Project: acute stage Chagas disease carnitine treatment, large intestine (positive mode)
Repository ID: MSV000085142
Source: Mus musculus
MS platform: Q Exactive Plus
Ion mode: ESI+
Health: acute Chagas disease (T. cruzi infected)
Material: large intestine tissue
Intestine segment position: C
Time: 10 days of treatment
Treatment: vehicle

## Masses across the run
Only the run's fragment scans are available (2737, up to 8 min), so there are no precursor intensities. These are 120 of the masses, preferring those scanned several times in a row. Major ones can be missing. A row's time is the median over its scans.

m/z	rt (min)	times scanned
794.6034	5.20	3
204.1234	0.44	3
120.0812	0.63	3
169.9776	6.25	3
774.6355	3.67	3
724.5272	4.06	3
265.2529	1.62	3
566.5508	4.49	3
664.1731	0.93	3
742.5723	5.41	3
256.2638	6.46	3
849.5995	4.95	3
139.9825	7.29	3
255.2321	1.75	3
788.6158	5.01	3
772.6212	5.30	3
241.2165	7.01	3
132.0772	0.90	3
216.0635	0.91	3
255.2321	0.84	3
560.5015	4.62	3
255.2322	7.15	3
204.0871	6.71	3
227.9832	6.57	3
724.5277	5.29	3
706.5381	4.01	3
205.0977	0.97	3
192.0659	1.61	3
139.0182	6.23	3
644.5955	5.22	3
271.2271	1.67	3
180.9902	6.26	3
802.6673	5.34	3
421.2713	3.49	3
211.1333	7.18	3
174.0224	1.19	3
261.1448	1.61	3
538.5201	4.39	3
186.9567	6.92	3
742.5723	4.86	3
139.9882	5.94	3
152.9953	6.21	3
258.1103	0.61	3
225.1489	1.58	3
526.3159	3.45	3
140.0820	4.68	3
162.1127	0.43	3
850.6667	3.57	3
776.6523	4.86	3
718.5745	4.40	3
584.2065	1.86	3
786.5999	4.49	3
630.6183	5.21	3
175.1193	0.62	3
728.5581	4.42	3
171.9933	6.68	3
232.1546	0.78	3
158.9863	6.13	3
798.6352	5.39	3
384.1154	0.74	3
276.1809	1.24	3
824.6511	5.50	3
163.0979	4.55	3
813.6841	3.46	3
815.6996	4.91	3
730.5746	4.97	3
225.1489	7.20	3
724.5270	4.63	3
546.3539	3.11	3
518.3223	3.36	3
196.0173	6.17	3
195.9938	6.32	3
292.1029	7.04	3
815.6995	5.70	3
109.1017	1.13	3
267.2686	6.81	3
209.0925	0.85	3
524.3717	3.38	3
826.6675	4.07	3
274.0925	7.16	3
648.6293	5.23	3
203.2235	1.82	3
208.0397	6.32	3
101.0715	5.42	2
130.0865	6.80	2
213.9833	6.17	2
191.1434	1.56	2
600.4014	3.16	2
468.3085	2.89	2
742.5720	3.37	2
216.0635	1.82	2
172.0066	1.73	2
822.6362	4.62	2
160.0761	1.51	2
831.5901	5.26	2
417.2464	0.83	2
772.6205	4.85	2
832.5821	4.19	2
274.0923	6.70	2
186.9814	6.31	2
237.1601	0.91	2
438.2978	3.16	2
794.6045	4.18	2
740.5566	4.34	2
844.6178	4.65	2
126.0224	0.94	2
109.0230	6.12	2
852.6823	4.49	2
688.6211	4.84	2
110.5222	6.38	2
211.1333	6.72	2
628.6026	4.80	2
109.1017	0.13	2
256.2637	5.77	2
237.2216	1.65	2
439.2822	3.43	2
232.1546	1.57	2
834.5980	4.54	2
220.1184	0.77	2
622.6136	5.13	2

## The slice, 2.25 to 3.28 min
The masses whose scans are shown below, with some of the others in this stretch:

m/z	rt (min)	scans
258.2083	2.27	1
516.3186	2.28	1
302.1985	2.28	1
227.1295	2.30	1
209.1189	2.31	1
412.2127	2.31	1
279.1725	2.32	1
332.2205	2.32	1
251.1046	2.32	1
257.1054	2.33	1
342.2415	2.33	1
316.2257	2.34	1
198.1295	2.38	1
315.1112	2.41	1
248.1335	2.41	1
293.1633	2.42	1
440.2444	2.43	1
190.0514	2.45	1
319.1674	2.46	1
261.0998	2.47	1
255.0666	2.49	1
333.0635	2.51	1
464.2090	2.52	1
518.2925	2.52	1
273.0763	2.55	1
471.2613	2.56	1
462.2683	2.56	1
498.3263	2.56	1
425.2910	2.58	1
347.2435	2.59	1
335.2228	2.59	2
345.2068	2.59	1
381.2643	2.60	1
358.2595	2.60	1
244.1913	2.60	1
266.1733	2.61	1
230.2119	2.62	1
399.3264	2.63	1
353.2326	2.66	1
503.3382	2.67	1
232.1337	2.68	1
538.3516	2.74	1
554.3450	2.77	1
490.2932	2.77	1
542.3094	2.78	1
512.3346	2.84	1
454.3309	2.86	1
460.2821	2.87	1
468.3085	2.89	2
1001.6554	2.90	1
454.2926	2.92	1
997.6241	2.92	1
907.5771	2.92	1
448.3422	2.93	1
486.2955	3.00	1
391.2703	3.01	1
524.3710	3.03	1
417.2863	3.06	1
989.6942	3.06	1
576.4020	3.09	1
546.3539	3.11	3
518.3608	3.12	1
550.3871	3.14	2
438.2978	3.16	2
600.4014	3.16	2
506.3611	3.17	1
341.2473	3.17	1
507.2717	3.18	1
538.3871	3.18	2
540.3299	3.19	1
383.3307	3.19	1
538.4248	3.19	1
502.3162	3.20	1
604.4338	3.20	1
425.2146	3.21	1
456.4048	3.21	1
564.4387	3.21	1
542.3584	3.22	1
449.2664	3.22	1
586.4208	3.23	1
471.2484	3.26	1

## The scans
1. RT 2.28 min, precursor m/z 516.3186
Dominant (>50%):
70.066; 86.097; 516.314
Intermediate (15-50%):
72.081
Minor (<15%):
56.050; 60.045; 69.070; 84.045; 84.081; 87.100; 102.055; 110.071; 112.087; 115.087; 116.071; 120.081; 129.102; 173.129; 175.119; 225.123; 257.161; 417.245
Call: Ranked ion formulas (unconfirmed): C27H42N5O5+, score 0.12. Low-mass fragments fit 120.081 C8H10N+, 116.071 C5H10NO2+, 115.087 C5H11N2O+, 112.087 C5H10N3+, 110.071 C5H8N3+, 86.097 C5H12N+, 84.081 C5H10N+, 84.045 C4H6NO+, 72.081 C4H10N+, 70.066 C4H8N+, 69.070 C5H9+, 60.045 C2H6NO+. Commonly read as 86.097 (leucine or isoleucine immonium), 70.066 (proline immonium), though other structures fit.

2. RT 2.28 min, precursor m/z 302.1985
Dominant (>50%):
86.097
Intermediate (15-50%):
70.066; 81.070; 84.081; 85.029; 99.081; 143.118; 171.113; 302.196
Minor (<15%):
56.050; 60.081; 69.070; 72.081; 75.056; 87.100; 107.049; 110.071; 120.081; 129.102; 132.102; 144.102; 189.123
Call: Low-mass fragments fit 110.071 C5H8N3+, 99.081 C6H11O+, 86.097 C5H12N+, 85.029 C4H5O2+, 84.081 C5H10N+, 81.070 C6H9+, 72.081 C4H10N+, 70.066 C4H8N+, 69.070 C5H9+, 60.081 C3H10N+. Commonly read as 86.097 (leucine or isoleucine immonium), 85.029 (the acylcarnitine marker), 84.081 (lysine or pipecolate immonium), though other structures fit.

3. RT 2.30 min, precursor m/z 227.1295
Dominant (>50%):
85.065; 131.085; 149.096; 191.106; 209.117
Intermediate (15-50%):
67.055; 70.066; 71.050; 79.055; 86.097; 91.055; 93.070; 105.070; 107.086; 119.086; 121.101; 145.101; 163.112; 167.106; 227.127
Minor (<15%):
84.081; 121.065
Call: Low-mass fragments fit 121.101 C9H13+, 119.086 C9H11+, 107.086 C8H11+, 105.070 C8H9+, 93.070 C7H9+, 91.055 C7H7+, 86.097 C5H12N+, 85.065 C5H9O+, 84.081 C5H10N+, 79.055 C6H7+, 71.050 C4H7O+, 70.066 C4H8N+, 67.055 C5H7+. Commonly read as 91.055 (benzyl or tropylium), 86.097 (leucine or isoleucine immonium), 70.066 (proline immonium), though other structures fit.

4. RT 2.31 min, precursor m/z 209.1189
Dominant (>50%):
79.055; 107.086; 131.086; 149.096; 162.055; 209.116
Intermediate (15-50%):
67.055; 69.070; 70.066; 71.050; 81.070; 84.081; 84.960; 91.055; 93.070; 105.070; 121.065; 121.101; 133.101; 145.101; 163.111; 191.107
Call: Low-mass fragments fit 145.101 C11H13+, 133.101 C10H13+, 131.086 C10H11+, 121.101 C9H13+, 107.086 C8H11+, 105.070 C8H9+, 93.070 C7H9+, 91.055 C7H7+, 81.070 C6H9+, 79.055 C6H7+, 71.050 C4H7O+, 70.066 C4H8N+, 69.070 C5H9+, 67.055 C5H7+. Commonly read as 91.055 (benzyl or tropylium), 70.066 (proline immonium), though other structures fit.

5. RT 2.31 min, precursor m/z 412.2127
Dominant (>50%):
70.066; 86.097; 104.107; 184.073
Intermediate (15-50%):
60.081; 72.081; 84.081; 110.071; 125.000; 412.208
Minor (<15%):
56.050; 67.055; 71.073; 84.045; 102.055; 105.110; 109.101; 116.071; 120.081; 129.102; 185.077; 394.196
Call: Tentative composition C17H35NO8P+.
Peak formulas, by exact mass:
  56.050 C3H6N+
  60.081 C3H10N+
  67.055 C5H7+
  70.066 C4H8N+
  72.081 C4H10N+
  84.045 C4H6NO+
  84.081 C5H10N+
  86.097 C5H12N+
  102.055 C4H8NO2+
  104.107 C5H14NO+
  109.101 C8H13+
  116.071 C5H10NO2+
  120.081 C8H10N+
  125.000 C2H6O4P+
  184.073 C5H15NO4P+
  412.208 precursor

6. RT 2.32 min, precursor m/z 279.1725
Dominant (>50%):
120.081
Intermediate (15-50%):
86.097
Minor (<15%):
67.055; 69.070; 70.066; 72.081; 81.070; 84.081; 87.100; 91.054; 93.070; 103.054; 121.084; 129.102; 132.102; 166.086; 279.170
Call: Tentatively H-Leu-Phe-OH, CC(C)CC(N)C(=O)NC(Cc1ccccc1)C(=O)O or a related isomer (C15H22N2O3, [M+H]+). Likely class: Carboxylic acids and derivatives.
Peak formulas, by exact mass:
  70.066 C4H8N+
  84.081 C5H10N+ (C10H13NO3 lost)
  86.097 C5H12N+ (C10H11NO3 lost)
  103.054 C8H7+ (C7H16N2O3 lost)
  120.081 C8H10N+ (C7H13NO3 lost)
  166.086 C9H12NO2+ (C6H11NO lost)
  279.170 precursor
Structure candidates for C15H22N2O3 [M+H]+, most likely first:
  H-Leu-Phe-OH, CC(C)CC(N)C(=O)NC(Cc1ccccc1)C(=O)O 0.31
  Phenylalanylisoleucine, CCC(C)C(NC(=O)C(N)Cc1ccccc1)C(=O)O 0.11
  H-Ile-Phe, CCC(C)C(N)C(=O)NC(Cc1ccccc1)C(=O)O 0.08
  H-Phe-Leu-OH, CC(C)CC(NC(=O)C(N)Cc1ccccc1)C(=O)O 0.03
  none of these 0.47

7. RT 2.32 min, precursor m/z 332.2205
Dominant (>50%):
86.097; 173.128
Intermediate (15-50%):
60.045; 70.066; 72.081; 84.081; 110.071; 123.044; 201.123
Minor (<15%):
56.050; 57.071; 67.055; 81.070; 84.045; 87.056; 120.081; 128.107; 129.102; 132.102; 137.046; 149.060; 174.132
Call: C15H30N3O5+; most likely C15H29N3O5 as [M+H]+. No structure assigned. Likely class: Carboxylic acids and derivatives.
Peak formulas, by exact mass:
  56.050 C3H6N+
  57.071 C4H9+
  60.045 C2H6NO+
  67.055 C5H7+
  70.066 C4H8N+
  72.081 C4H10N+
  81.070 C6H9+
  84.045 C4H6NO+
  84.081 C5H10N+
  86.097 C5H12N+
  87.056 C3H7N2O+
  110.071 C5H8N3+
  120.081 C8H10N+
  123.044 C7H7O2+
  128.107 C7H14NO+
  129.102 C6H13N2O+
  132.102 C6H14NO2+
  137.046 C4H9O5+ (C11H21N3 lost)
  149.060 C9H9O2+
  173.128 C8H17N2O2+ (C7H13NO3 lost)
  201.123 C9H17N2O3+ (C6H13NO2 lost)
Structure candidates for C15H29N3O5 [M+H]+, most likely first:
  Ser-Ile-Ile, CCC(C)C(NC(=O)C(NC(=O)C(N)CO)C(C)CC)C(=O)O 0.06
  Ser-Leu-Leu, CC(C)CC(NC(=O)C(CC(C)C)NC(=O)C(N)CO)C(=O)O 0.05
  Ser-Leu-Ile, CCC(C)C(NC(=O)C(CC(C)C)NC(=O)C(N)CO)C(=O)O 0.04
  none of these 0.85

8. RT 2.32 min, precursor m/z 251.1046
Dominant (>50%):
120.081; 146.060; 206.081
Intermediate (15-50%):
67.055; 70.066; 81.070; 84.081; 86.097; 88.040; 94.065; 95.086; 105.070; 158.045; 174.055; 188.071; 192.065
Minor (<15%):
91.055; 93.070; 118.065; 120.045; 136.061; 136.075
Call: Low-mass fragments fit 120.081 C8H10N+, 118.065 C8H8N+, 105.070 C8H9+, 95.086 C7H11+, 94.065 C6H8N+, 93.070 C7H9+, 91.055 C7H7+, 88.040 C3H6NO2+, 86.097 C5H12N+, 84.081 C5H10N+, 81.070 C6H9+, 70.066 C4H8N+, 67.055 C5H7+. Commonly read as 120.081 (phenylalanine immonium), 86.097 (leucine or isoleucine immonium), 84.081 (lysine or pipecolate immonium), though other structures fit.

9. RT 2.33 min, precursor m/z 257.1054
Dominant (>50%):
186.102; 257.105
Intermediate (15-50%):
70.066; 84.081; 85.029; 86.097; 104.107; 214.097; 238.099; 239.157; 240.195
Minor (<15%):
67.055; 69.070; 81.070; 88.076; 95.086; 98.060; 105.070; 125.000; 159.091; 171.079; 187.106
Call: Low-mass fragments fit 105.070 C8H9+, 104.107 C5H14NO+, 98.060 C5H8NO+, 95.086 C7H11+, 88.076 C4H10NO+, 86.097 C5H12N+, 85.029 C4H5O2+, 84.081 C5H10N+, 81.070 C6H9+, 70.066 C4H8N+, 69.070 C5H9+, 67.055 C5H7+. Commonly read as 104.107 (choline), 86.097 (leucine or isoleucine immonium), 84.081 (lysine or pipecolate immonium), though other structures fit.

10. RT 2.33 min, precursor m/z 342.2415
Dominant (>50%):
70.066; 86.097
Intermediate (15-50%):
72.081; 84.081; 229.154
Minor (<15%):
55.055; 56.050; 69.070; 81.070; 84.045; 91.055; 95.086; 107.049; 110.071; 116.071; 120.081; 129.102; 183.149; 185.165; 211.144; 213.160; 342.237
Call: Tentative composition C17H32N3O4+.
Peak formulas, by exact mass:
  55.055 C4H7+
  56.050 C3H6N+
  69.070 C5H9+
  70.066 C4H8N+
  72.081 C4H10N+
  81.070 C6H9+
  84.045 C4H6NO+
  84.081 C5H10N+
  86.097 C5H12N+
  91.055 C7H7+
  95.086 C7H11+
  107.049 C7H7O+
  110.071 C5H8N3+
  116.071 C5H10NO2+
  120.081 C8H10N+
  129.102 C6H13N2O+
  183.149 C10H19N2O+ (C7H13NO3 lost)
  185.165 C10H21N2O+ (C7H11NO3 lost)
  211.144 C11H19N2O2+ (C6H13NO2 lost)
  213.160 C11H21N2O2+ (C6H11NO2 lost)
  229.154 C11H21N2O3+ (C6H11NO lost)
  342.237 precursor

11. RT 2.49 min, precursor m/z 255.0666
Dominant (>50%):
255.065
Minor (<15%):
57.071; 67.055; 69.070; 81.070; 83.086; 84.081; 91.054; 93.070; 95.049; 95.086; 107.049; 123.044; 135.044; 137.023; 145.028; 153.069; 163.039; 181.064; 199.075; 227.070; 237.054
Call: Low-mass fragments fit 107.049 C7H7O+, 91.054 C7H7+, 84.081 C5H10N+, 69.070 C5H9+, 67.055 C5H7+, 57.071 C4H9+. Commonly read as 91.054 (benzyl or tropylium), 84.081 (lysine or pipecolate immonium), though other structures fit.

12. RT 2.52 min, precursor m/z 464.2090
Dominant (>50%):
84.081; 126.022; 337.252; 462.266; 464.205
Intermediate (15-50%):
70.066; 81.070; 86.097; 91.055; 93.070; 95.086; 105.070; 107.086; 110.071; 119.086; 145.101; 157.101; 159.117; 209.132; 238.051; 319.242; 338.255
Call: Low-mass fragments fit 159.117 C12H15+, 157.101 C12H13+, 145.101 C11H13+, 119.086 C9H11+, 110.071 C5H8N3+, 107.086 C8H11+, 105.070 C8H9+, 95.086 C7H11+, 93.070 C7H9+, 91.055 C7H7+, 86.097 C5H12N+, 84.081 C5H10N+, 81.070 C6H9+, 70.066 C4H8N+. Commonly read as 110.071 (histidine immonium), 91.055 (benzyl or tropylium), 86.097 (leucine or isoleucine immonium), though other structures fit.

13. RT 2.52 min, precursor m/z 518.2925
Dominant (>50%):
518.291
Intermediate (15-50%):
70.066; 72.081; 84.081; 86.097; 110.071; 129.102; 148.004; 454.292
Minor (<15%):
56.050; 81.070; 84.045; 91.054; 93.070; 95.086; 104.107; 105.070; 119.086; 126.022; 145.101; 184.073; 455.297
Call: C27H45NNaO5S+; most likely C27H45NO5S as [M+Na]+. No structure assigned. Likely class: Steroids and steroid derivatives. This ion alone may not settle the call.
Peak formulas, by exact mass:
  56.050 C3H6N+
  70.066 C4H8N+
  72.081 C4H10N+
  81.070 C6H9+
  84.045 C4H6NO+
  84.081 C5H10N+
  86.097 C5H12N+
  91.054 C7H7+
  93.070 C7H9+
  95.086 C7H11+
  104.107 C5H14NO+
  105.070 C8H9+
  119.086 C9H11+
  126.022 C2H8NO3S+
  145.101 C11H13+
  454.292 C26H41NNaO4+ (CH4OS lost)
  518.291 precursor

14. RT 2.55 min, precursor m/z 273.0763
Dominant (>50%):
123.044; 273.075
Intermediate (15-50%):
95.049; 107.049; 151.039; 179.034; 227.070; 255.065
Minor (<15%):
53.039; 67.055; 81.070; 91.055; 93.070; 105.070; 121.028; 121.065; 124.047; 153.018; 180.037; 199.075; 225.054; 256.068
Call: Tentatively BIDD:ER0071, O=C1c2c(O)cc(O)cc2OCC1c1ccc(O)cc1 (C15H12O5, [M+H]+). Likely class: Isoflavonoids.
Peak formulas, by exact mass:
  95.049 C6H7O+ (C9H6O4 lost)
  107.049 C7H7O+ (C8H6O4 lost)
  121.028 C7H5O2+ (C8H8O3 lost)
  121.065 C8H9O+ (C7H4O4 lost)
  123.044 C7H7O2+ (C8H6O3 lost)
  151.039 C8H7O3+ (C7H6O2 lost)
  153.018 C7H5O4+ (C8H8O lost)
  179.034 C9H7O4+ (C6H6O lost)
  225.054 C14H9O3+ (CH4O2 lost)
  227.070 C14H11O3+ (CH2O2 lost)
  255.065 C15H11O4+ (H2O lost)
  273.075 precursor
Structure candidates for C15H12O5 [M+H]+, most likely first:
  BIDD:ER0071, O=C1c2c(O)cc(O)cc2OCC1c1ccc(O)cc1 0.52
  6-Hydroxydihydrodaidzein, O=C1c2cc(O)c(O)cc2OCC1c1ccc(O)cc1 0.18
  8-Hydroxydihydrodaidzein, O=C1c2ccc(O)c(O)c2OCC1c1ccc(O)cc1 0.05
  7,8-dihydroxy-3-(4-hydroxyphenyl)-3,4-dihydrochromen-2-one, O=C1Oc2c(ccc(O)c2O)CC1c1ccc(O)cc1 0.04
  none of these 0.21

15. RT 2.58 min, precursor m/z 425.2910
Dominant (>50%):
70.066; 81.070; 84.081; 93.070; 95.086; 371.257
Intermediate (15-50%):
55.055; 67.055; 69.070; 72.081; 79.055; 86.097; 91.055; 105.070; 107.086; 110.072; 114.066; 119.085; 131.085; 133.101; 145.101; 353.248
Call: Ranked ion formulas (unconfirmed): C25H37N4O2+, score 0.26. Low-mass fragments fit 145.101 C11H13+, 133.101 C10H13+, 131.085 C10H11+, 119.085 C9H11+, 114.066 C4H8N3O+, 107.086 C8H11+, 105.070 C8H9+, 95.086 C7H11+, 93.070 C7H9+, 91.055 C7H7+, 86.097 C5H12N+, 84.081 C5H10N+, 81.070 C6H9+, 79.055 C6H7+, 72.081 C4H10N+, 70.066 C4H8N+, 69.070 C5H9+, 67.055 C5H7+, 55.055 C4H7+. Commonly read as 91.055 (benzyl or tropylium), 86.097 (leucine or isoleucine immonium), 84.081 (lysine or pipecolate immonium), though other structures fit.

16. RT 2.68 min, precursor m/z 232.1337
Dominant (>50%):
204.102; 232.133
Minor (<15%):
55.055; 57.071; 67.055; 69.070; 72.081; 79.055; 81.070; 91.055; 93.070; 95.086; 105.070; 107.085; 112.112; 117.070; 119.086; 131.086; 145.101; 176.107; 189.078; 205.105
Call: C14H18NO2+; most likely C14H17NO2 as [M+H]+. No structure assigned.
Peak formulas, by exact mass:
  55.055 C4H7+ (C10H11NO2 lost)
  57.071 C4H9+ (C10H9NO2 lost)
  67.055 C5H7+ (C9H11NO2 lost)
  69.070 C5H9+ (C9H9NO2 lost)
  72.081 C4H10N+ (C10H8O2 lost)
  79.055 C6H7+ (C8H11NO2 lost)
  81.070 C6H9+ (C8H9NO2 lost)
  91.055 C7H7+ (C7H11NO2 lost)
  93.070 C7H9+ (C7H9NO2 lost)
  95.086 C7H11+ (C7H7NO2 lost)
  105.070 C8H9+ (C6H9NO2 lost)
  107.085 C8H11+ (C6H7NO2 lost)
  112.112 C7H14N+ (C7H4O2 lost)
  117.070 C9H9+ (C5H9NO2 lost)
  119.086 C9H11+ (C5H7NO2 lost)
  131.086 C10H11+ (C4H7NO2 lost)
  145.101 C11H13+ (C3H5NO2 lost)
  176.107 C11H14NO+ (C3H4O lost)
  189.078 C11H11NO2+•
  204.102 C12H14NO2+ (C2H4 lost)
  232.133 precursor

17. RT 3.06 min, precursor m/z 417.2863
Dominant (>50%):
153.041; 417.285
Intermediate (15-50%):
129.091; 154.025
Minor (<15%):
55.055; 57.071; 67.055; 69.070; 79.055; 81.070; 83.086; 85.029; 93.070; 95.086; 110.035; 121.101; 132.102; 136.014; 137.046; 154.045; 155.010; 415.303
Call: Ranked ion formulas (unconfirmed): C23H37N4O3+, score 0.43. Low-mass fragments fit 110.035 C4H4N3O+, 95.086 C7H11+, 81.070 C6H9+, 69.070 C5H9+, 67.055 C5H7+, 55.055 C4H7+.

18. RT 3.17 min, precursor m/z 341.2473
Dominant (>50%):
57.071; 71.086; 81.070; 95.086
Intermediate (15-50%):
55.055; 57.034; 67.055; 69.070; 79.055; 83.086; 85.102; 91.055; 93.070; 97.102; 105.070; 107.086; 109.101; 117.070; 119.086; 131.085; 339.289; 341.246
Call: Tentative composition C23H33O2+.
Peak formulas, by exact mass:
  55.055 C4H7+
  57.034 C3H5O+
  57.071 C4H9+
  67.055 C5H7+
  69.070 C5H9+
  71.086 C5H11+
  79.055 C6H7+
  81.070 C6H9+
  83.086 C6H11+
  85.102 C6H13+
  91.055 C7H7+
  93.070 C7H9+
  95.086 C7H11+
  97.102 C7H13+
  105.070 C8H9+
  107.086 C8H11+
  109.101 C8H13+
  117.070 C9H9+
  119.086 C9H11+
  131.085 C10H11+
  341.246 precursor

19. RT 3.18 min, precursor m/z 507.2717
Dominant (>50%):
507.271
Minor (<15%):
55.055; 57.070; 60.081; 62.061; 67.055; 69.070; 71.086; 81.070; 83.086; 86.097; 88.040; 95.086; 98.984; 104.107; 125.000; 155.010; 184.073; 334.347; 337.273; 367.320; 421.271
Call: Low-mass fragments fit 104.107 C5H14NO+, 95.086 C7H11+, 88.040 C3H6NO2+, 86.097 C5H12N+, 83.086 C6H11+, 81.070 C6H9+, 71.086 C5H11+, 69.070 C5H9+, 67.055 C5H7+, 62.061 C2H8NO+, 60.081 C3H10N+, 57.070 C4H9+, 55.055 C4H7+. Commonly read as 104.107 (choline), though other structures fit.

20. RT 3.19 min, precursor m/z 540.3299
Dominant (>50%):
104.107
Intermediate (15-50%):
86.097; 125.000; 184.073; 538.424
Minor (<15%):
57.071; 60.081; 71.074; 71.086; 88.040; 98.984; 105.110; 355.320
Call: Tentatively the lipid LPS 19:0 (C25H50NO9P, [M+H]+).
Peak formulas, by exact mass:
  60.081 C3H10N+
  86.097 C5H12N+
  98.984 H4O4P+
  104.107 C5H14NO+
  125.000 C2H6O4P+
  184.073 C5H15NO4P+

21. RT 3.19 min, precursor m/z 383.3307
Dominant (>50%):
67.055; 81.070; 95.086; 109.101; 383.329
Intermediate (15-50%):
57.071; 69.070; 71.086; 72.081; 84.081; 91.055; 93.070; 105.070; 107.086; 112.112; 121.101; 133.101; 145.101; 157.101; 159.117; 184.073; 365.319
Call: Precursor loses H2O to 365.319. Low-mass fragments fit 159.117 C12H15+, 157.101 C12H13+, 145.101 C11H13+, 133.101 C10H13+, 121.101 C9H13+, 112.112 C7H14N+, 109.101 C8H13+, 107.086 C8H11+, 105.070 C8H9+, 95.086 C7H11+, 93.070 C7H9+, 91.055 C7H7+, 84.081 C5H10N+, 81.070 C6H9+, 72.081 C4H10N+, 71.086 C5H11+, 69.070 C5H9+, 67.055 C5H7+, 57.071 C4H9+. Commonly read as 91.055 (benzyl or tropylium), 84.081 (lysine or pipecolate immonium), though other structures fit.

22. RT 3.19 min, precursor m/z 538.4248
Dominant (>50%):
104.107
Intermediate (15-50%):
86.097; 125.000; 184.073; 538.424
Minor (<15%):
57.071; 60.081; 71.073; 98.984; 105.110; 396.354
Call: C28H61NO6P+; most likely C28H60NO6P as [M+H]+. No structure assigned. Likely class: Glycerophospholipids.
Peak formulas, by exact mass:
  60.081 C3H10N+
  86.097 C5H12N+
  104.107 C5H14NO+
  125.000 C2H6O4P+
  184.073 C5H15NO4P+
  538.424 precursor

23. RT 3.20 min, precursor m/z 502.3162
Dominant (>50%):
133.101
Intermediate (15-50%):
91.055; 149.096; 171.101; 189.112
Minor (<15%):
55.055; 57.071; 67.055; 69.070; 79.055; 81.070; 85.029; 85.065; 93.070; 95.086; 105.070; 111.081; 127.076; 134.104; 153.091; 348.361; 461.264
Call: [M+NH4]+ of C29H40O6, probably CCCc1ccc(C2OC(C(O)CO)C3OC(c4ccc(CCC)cc4)OC(CCC)C3O2)cc1. Likely class: Benzene and substituted derivatives.
Peak formulas, by exact mass:
  55.055 C4H7+
  57.071 C4H9+
  67.055 C5H7+
  69.070 C5H9+
  79.055 C6H7+
  81.070 C6H9+
  85.029 C4H5O2+
  85.065 C5H9O+
  91.055 C7H7+ benzyl/tropylium
  93.070 C7H9+
  95.086 C7H11+
  105.070 C8H9+
  111.081 C7H11O+
  127.076 C7H11O2+
  133.101 C10H13+
  149.096 C10H13O+
  153.091 C9H13O2+
  171.101 C9H15O3+
  189.112 C9H17O4+
Structure candidates for C29H40O6 [M+NH4]+, most likely first:
  CCCc1ccc(C2OC(C(O)CO)C3OC(c4ccc(CCC)cc4)OC(CCC)C3O2)cc1 0.80
  none of these 0.20

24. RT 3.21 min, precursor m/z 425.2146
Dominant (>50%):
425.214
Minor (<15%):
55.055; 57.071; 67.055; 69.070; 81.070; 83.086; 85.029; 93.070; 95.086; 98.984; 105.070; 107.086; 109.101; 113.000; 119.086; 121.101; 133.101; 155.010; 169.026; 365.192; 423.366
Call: C20H34NaO8+; most likely C20H34O8 as [M+Na]+. No structure assigned.
Peak formulas, by exact mass:
  55.055 C4H7+
  57.071 C4H9+
  67.055 C5H7+
  69.070 C5H9+
  81.070 C6H9+
  83.086 C6H11+
  85.029 C4H5O2+
  93.070 C7H9+
  95.086 C7H11+
  105.070 C8H9+
  107.086 C8H11+
  109.101 C8H13+
  119.086 C9H11+
  121.101 C9H13+
  133.101 C10H13+
  425.214 precursor

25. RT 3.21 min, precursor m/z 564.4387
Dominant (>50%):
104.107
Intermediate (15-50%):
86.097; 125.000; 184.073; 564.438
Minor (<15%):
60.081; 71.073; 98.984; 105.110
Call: C30H63NO6P+; most likely C30H62NO6P as [M+H]+. No structure assigned. Likely class: Glycerophospholipids.
Peak formulas, by exact mass:
  60.081 C3H10N+
  86.097 C5H12N+
  104.107 C5H14NO+
  125.000 C2H6O4P+
  184.073 C5H15NO4P+
  564.438 precursor

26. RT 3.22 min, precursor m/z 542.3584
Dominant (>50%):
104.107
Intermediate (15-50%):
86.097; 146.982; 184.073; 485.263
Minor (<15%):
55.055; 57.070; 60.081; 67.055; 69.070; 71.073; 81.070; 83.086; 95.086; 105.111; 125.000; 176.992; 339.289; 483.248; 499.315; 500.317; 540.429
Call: Probably LPE O-22:2, C27H54NO6P, as [M+Na]+.
Peak formulas, by exact mass:
  55.055 C4H7+
  60.081 C3H10N+
  67.055 C5H7+
  69.070 C5H9+
  86.097 C5H12N+
  95.086 C7H11+
  104.107 C5H14NO+
  146.982 C2H5NaO4P+
  176.992 C3H7NaO5P+
  499.315 C25H49NaO6P+ (C2H5N lost)

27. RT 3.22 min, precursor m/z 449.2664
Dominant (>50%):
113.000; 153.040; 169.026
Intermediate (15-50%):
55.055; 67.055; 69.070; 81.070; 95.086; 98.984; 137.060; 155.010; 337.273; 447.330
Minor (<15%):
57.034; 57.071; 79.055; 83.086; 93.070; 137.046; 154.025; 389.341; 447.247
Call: C22H42O7P+; most likely C22H41O7P as [M+H]+. No structure assigned.
Peak formulas, by exact mass:
  55.055 C4H7+
  57.034 C3H5O+
  57.071 C4H9+
  67.055 C5H7+
  69.070 C5H9+
  79.055 C6H7+
  81.070 C6H9+
  83.086 C6H11+
  93.070 C7H9+
  95.086 C7H11+
  98.984 H4O4P+
  113.000 CH6O4P+
  137.060 C8H9O2+
  155.010 C3H8O5P+
  169.026 C4H10O5P+
  337.273 C21H37O3+ (CH5O4P lost)
Structure candidates for C22H41O7P [M+H]+, most likely first:
  CCCCCC=CCC=CCCCCCCCC(=O)OCC(O)COP(=O)(O)OC 0.53
  CCCCCC=CCC=CCCCCCCCC(=O)OC(CO)COP(=O)(O)OC (in silico) 0.04
  none of these 0.43

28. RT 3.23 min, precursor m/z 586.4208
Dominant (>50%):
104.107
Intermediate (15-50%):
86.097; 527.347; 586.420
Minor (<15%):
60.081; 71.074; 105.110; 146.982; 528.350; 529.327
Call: Elutes with scan 25, and together they fit one molecule, C30H62NO6P, as [M+H]+ there and [M+Na]+ here. Probably LPC O-22:1, C30H62NO6P, as [M+Na]+.
Peak formulas, by exact mass:
  60.081 C3H10N+
  86.097 C5H12N+
  104.107 C5H14NO+
  146.982 C2H5NaO4P+
  527.347 C27H53NaO6P+ (C3H9N lost)
  586.420 precursor

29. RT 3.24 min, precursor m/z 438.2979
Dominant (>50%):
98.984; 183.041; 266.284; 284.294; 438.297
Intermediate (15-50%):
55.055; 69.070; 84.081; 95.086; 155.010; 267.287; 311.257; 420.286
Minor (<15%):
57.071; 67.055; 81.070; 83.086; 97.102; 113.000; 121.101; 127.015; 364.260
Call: C21H45NO6P+; most likely C21H44NO6P as [M+H]+. No structure assigned. Likely class: Glycerophospholipids.
Peak formulas, by exact mass:
  55.055 C4H7+
  57.071 C4H9+
  67.055 C5H7+
  69.070 C5H9+
  81.070 C6H9+
  83.086 C6H11+
  84.081 C5H10N+
  95.086 C7H11+
  97.102 C7H13+
  98.984 H4O4P+
  113.000 CH6O4P+
  121.101 C9H13+
  127.015 C2H8O4P+
  155.010 C3H8O5P+
  183.041 C5H12O5P+
  266.284 C18H36N+ (C3H9O6P lost)
  284.294 C18H38NO+ (C3H7O5P lost)
  311.257 C19H35O3+
  364.260 C18H39NO4P+ (C3H6O2 lost)
  420.286 C21H43NO5P+ (H2O lost)
  438.297 precursor

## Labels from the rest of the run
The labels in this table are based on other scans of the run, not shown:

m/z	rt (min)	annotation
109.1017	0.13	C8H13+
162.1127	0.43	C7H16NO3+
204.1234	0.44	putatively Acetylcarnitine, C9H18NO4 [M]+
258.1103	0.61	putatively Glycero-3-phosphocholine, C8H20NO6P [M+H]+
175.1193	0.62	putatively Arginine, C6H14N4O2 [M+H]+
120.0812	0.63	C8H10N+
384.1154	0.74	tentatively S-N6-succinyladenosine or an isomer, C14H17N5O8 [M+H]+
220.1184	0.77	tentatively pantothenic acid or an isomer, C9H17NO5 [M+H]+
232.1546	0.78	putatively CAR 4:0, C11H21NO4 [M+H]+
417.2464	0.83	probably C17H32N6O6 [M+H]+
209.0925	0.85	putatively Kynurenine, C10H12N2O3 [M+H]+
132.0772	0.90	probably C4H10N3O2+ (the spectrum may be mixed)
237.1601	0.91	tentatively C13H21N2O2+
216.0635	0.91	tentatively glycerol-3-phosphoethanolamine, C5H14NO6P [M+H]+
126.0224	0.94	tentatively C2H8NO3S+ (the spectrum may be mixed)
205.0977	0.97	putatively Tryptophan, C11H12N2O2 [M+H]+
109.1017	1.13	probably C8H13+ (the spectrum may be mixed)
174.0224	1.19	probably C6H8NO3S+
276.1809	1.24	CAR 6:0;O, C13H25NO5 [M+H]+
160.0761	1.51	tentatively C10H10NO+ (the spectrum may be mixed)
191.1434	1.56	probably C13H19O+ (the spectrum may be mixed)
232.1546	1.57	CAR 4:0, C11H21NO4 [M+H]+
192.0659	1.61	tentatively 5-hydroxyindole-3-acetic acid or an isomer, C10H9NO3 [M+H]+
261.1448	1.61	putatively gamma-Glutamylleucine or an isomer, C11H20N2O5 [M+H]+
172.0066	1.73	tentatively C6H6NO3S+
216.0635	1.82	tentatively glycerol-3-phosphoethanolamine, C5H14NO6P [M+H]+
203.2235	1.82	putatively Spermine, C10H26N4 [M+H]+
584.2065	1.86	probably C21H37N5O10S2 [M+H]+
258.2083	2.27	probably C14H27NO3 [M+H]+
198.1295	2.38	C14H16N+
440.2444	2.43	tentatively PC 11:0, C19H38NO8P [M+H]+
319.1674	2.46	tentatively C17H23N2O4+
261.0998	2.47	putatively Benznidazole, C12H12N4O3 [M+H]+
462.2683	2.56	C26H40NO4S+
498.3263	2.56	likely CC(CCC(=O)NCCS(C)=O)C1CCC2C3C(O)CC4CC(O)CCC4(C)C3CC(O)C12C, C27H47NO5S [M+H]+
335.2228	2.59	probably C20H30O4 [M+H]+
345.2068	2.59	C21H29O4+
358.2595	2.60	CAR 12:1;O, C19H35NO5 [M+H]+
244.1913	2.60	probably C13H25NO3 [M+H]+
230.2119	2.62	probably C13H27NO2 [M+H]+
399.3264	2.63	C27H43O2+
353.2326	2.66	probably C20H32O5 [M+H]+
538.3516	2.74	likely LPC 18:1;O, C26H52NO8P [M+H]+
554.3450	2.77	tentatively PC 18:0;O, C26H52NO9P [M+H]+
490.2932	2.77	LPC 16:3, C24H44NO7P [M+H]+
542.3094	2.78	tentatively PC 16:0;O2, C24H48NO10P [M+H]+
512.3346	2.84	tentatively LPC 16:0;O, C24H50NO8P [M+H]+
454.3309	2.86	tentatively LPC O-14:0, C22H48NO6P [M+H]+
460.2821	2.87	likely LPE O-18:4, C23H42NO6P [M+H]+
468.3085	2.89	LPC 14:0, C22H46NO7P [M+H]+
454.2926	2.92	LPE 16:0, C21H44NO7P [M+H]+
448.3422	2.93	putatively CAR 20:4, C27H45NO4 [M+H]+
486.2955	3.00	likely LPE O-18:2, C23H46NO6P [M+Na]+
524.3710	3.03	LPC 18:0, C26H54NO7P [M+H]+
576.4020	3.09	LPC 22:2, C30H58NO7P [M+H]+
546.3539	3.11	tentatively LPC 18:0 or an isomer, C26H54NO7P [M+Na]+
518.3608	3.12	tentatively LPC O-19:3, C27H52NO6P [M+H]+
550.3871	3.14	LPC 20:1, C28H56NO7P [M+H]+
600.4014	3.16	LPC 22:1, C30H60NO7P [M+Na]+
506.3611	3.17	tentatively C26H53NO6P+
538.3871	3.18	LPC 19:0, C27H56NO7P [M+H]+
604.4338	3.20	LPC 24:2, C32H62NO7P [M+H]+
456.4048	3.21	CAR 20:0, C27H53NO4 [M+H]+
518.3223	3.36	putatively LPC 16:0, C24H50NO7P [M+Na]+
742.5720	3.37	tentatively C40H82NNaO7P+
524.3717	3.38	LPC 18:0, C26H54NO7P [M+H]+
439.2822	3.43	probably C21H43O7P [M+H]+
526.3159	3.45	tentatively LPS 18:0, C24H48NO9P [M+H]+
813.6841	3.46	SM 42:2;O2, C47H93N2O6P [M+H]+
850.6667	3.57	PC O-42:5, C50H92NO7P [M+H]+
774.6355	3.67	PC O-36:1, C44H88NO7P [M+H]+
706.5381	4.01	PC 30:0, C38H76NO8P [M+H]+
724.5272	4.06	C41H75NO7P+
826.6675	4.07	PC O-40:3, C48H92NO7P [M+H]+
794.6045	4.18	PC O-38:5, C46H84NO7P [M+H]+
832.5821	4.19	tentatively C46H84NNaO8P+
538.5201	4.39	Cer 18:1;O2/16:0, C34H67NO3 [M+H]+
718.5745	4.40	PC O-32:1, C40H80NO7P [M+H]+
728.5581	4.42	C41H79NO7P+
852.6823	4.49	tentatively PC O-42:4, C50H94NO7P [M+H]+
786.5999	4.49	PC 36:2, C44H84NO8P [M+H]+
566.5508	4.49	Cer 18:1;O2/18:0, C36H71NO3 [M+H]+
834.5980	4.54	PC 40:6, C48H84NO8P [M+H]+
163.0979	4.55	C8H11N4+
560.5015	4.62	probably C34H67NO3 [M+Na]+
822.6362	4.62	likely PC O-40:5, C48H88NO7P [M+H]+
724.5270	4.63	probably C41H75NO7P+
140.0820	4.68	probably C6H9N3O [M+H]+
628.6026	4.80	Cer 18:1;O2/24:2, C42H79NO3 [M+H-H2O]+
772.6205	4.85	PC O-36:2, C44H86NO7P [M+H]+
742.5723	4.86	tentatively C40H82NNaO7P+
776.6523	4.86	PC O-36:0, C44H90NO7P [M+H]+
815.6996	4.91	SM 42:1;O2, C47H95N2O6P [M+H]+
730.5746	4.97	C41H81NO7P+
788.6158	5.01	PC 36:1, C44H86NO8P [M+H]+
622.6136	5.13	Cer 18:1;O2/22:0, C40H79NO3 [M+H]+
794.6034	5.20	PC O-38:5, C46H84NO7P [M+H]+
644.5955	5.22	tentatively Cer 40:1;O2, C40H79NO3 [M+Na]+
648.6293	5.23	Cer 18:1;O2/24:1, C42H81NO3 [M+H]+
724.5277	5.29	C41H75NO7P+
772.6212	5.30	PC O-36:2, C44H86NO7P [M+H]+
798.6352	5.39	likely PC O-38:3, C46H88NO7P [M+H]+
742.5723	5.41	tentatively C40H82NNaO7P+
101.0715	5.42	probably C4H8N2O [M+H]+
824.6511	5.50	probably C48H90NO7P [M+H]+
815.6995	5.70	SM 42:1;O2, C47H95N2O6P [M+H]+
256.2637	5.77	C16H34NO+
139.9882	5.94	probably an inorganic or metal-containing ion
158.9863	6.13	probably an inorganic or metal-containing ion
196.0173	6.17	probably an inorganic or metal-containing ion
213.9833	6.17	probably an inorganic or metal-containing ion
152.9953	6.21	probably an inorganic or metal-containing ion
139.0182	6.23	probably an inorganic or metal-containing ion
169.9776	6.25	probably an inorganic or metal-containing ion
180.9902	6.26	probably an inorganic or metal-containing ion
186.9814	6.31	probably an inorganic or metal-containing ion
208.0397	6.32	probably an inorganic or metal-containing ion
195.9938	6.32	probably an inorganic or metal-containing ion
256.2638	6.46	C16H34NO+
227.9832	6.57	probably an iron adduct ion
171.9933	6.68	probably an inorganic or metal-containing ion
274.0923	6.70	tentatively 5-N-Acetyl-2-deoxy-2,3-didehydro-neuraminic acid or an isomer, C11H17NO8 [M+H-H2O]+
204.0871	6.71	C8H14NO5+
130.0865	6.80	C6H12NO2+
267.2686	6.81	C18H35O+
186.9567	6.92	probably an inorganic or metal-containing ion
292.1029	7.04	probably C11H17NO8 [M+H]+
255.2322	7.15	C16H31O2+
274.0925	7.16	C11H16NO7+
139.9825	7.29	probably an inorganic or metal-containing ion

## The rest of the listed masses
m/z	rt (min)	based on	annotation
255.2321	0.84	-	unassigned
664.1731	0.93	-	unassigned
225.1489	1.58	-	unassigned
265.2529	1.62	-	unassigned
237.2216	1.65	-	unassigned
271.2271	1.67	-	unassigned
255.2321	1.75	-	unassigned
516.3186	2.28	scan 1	unassigned
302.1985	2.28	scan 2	unassigned
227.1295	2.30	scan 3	unassigned
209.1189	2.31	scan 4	unassigned
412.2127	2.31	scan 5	tentatively C17H35NO8P+
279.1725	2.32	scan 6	tentatively H-Leu-Phe-OH or an isomer, C15H22N2O3 [M+H]+
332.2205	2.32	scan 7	probably C15H29N3O5 [M+H]+
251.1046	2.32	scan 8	unassigned
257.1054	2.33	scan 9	unassigned
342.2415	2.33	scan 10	tentatively C17H32N3O4+
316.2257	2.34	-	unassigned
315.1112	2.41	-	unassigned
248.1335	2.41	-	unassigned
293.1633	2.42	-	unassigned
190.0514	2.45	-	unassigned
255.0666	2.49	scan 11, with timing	probably [M+H-H2O]+ of the molecule that gives 273.0763 (tentatively BIDD:ER0071)
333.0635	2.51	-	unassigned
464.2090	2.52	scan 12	unassigned
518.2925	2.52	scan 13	probably C27H45NO5S [M+Na]+
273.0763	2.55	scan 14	tentatively BIDD:ER0071, C15H12O5 [M+H]+
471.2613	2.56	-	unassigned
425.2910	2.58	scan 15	unassigned
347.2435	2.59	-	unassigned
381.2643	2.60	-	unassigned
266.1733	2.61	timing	probably [M+Na]+ of the molecule that gives 244.1913 (C13H25NO3)
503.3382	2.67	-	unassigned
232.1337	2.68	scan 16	probably C14H17NO2 [M+H]+
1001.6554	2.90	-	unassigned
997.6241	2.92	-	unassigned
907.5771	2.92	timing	probably [2M+H]+ of the molecule that gives 454.2926 (LPE 16:0)
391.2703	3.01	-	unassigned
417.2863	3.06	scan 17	unassigned
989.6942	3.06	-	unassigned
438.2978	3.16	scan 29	probably C21H44NO6P [M+H]+
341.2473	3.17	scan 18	tentatively C23H33O2+
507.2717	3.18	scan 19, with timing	probably [M+Na]+ of the molecule that gives 502.3162 (C29H40O6)
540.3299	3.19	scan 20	tentatively LPS 19:0, C25H50NO9P [M+H]+
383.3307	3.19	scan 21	unassigned
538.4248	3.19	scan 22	probably C28H60NO6P [M+H]+
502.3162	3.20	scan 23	likely CCCc1ccc(C2OC(C(O)CO)C3OC(c4ccc(CCC)cc4)OC(CCC)C3O2)cc1, C29H40O6 [M+NH4]+
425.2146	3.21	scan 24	probably C20H34O8 [M+Na]+
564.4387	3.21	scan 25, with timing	probably [M+H]+ of the molecule that gives 586.4208 (likely LPC O-22:1)
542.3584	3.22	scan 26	likely LPE O-22:2, C27H54NO6P [M+Na]+
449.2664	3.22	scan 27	probably C22H41O7P [M+H]+
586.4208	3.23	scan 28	likely LPC O-22:1, C30H62NO6P [M+Na]+
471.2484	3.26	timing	probably [M+Na]+ of the molecule that gives 449.2664 (C22H41O7P)
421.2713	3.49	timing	probably [M+H-H2O]+ of the molecule that gives 439.2822 (C21H43O7P)
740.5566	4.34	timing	probably [M+Na]+ of the molecule that gives 718.5745 (PC O-32:1)
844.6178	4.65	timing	probably [M+Na]+ of the molecule that gives 822.6362 (likely PC O-40:5)
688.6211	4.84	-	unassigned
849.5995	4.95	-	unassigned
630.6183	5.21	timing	probably [M+H-H2O]+ of the molecule that gives 648.6293 (Cer 18:1;O2/24:1)
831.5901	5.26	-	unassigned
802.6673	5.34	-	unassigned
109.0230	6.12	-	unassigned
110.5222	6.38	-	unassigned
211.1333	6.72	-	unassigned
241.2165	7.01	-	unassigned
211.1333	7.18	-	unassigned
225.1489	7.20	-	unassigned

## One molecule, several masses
- At 2.55 min, 2 masses probably come from one molecule, tentatively BIDD:ER0071 (C15H12O5): 273.0763 [M+H]+ and 255.0666 [M+H-H2O]+.
- At 2.60 min, 2 masses probably come from one molecule, C13H25NO3: 244.1913 [M+H]+ and 266.1733 [M+Na]+.
- At 2.92 min, 2 masses probably come from one molecule, LPE 16:0 (C21H44NO7P): 454.2926 [M+H]+ and 907.5771 [2M+H]+.
- At 3.20 min, 2 masses probably come from one molecule, likely CCCc1ccc(C2OC(C(O)CO)C3OC(c4ccc(CCC)cc4)OC(CCC)C3O2)cc1 (C29H40O6): 502.3162 [M+NH4]+ and 507.2717 [M+Na]+.
- At 3.22 min, 2 masses probably come from one molecule, C22H41O7P: 449.2664 [M+H]+ and 471.2484 [M+Na]+.
- At 3.23 min, 2 masses probably come from one molecule, likely LPC O-22:1 (C30H62NO6P): 586.4208 [M+Na]+ and 564.4387 [M+H]+.
- At 3.43 min, 2 masses probably come from one molecule, C21H43O7P: 439.2822 [M+H]+ and 421.2713 [M+H-H2O]+.
- At 4.40 min, 2 masses probably come from one molecule, PC O-32:1 (C40H80NO7P): 718.5745 [M+H]+ and 740.5566 [M+Na]+.
- At 4.62 min, 2 masses probably come from one molecule, likely PC O-40:5 (C48H88NO7P): 822.6362 [M+H]+ and 844.6178 [M+Na]+.
- At 5.23 min, 2 masses probably come from one molecule, Cer 18:1;O2/24:1 (C42H81NO3): 648.6293 [M+H]+ and 630.6183 [M+H-H2O]+.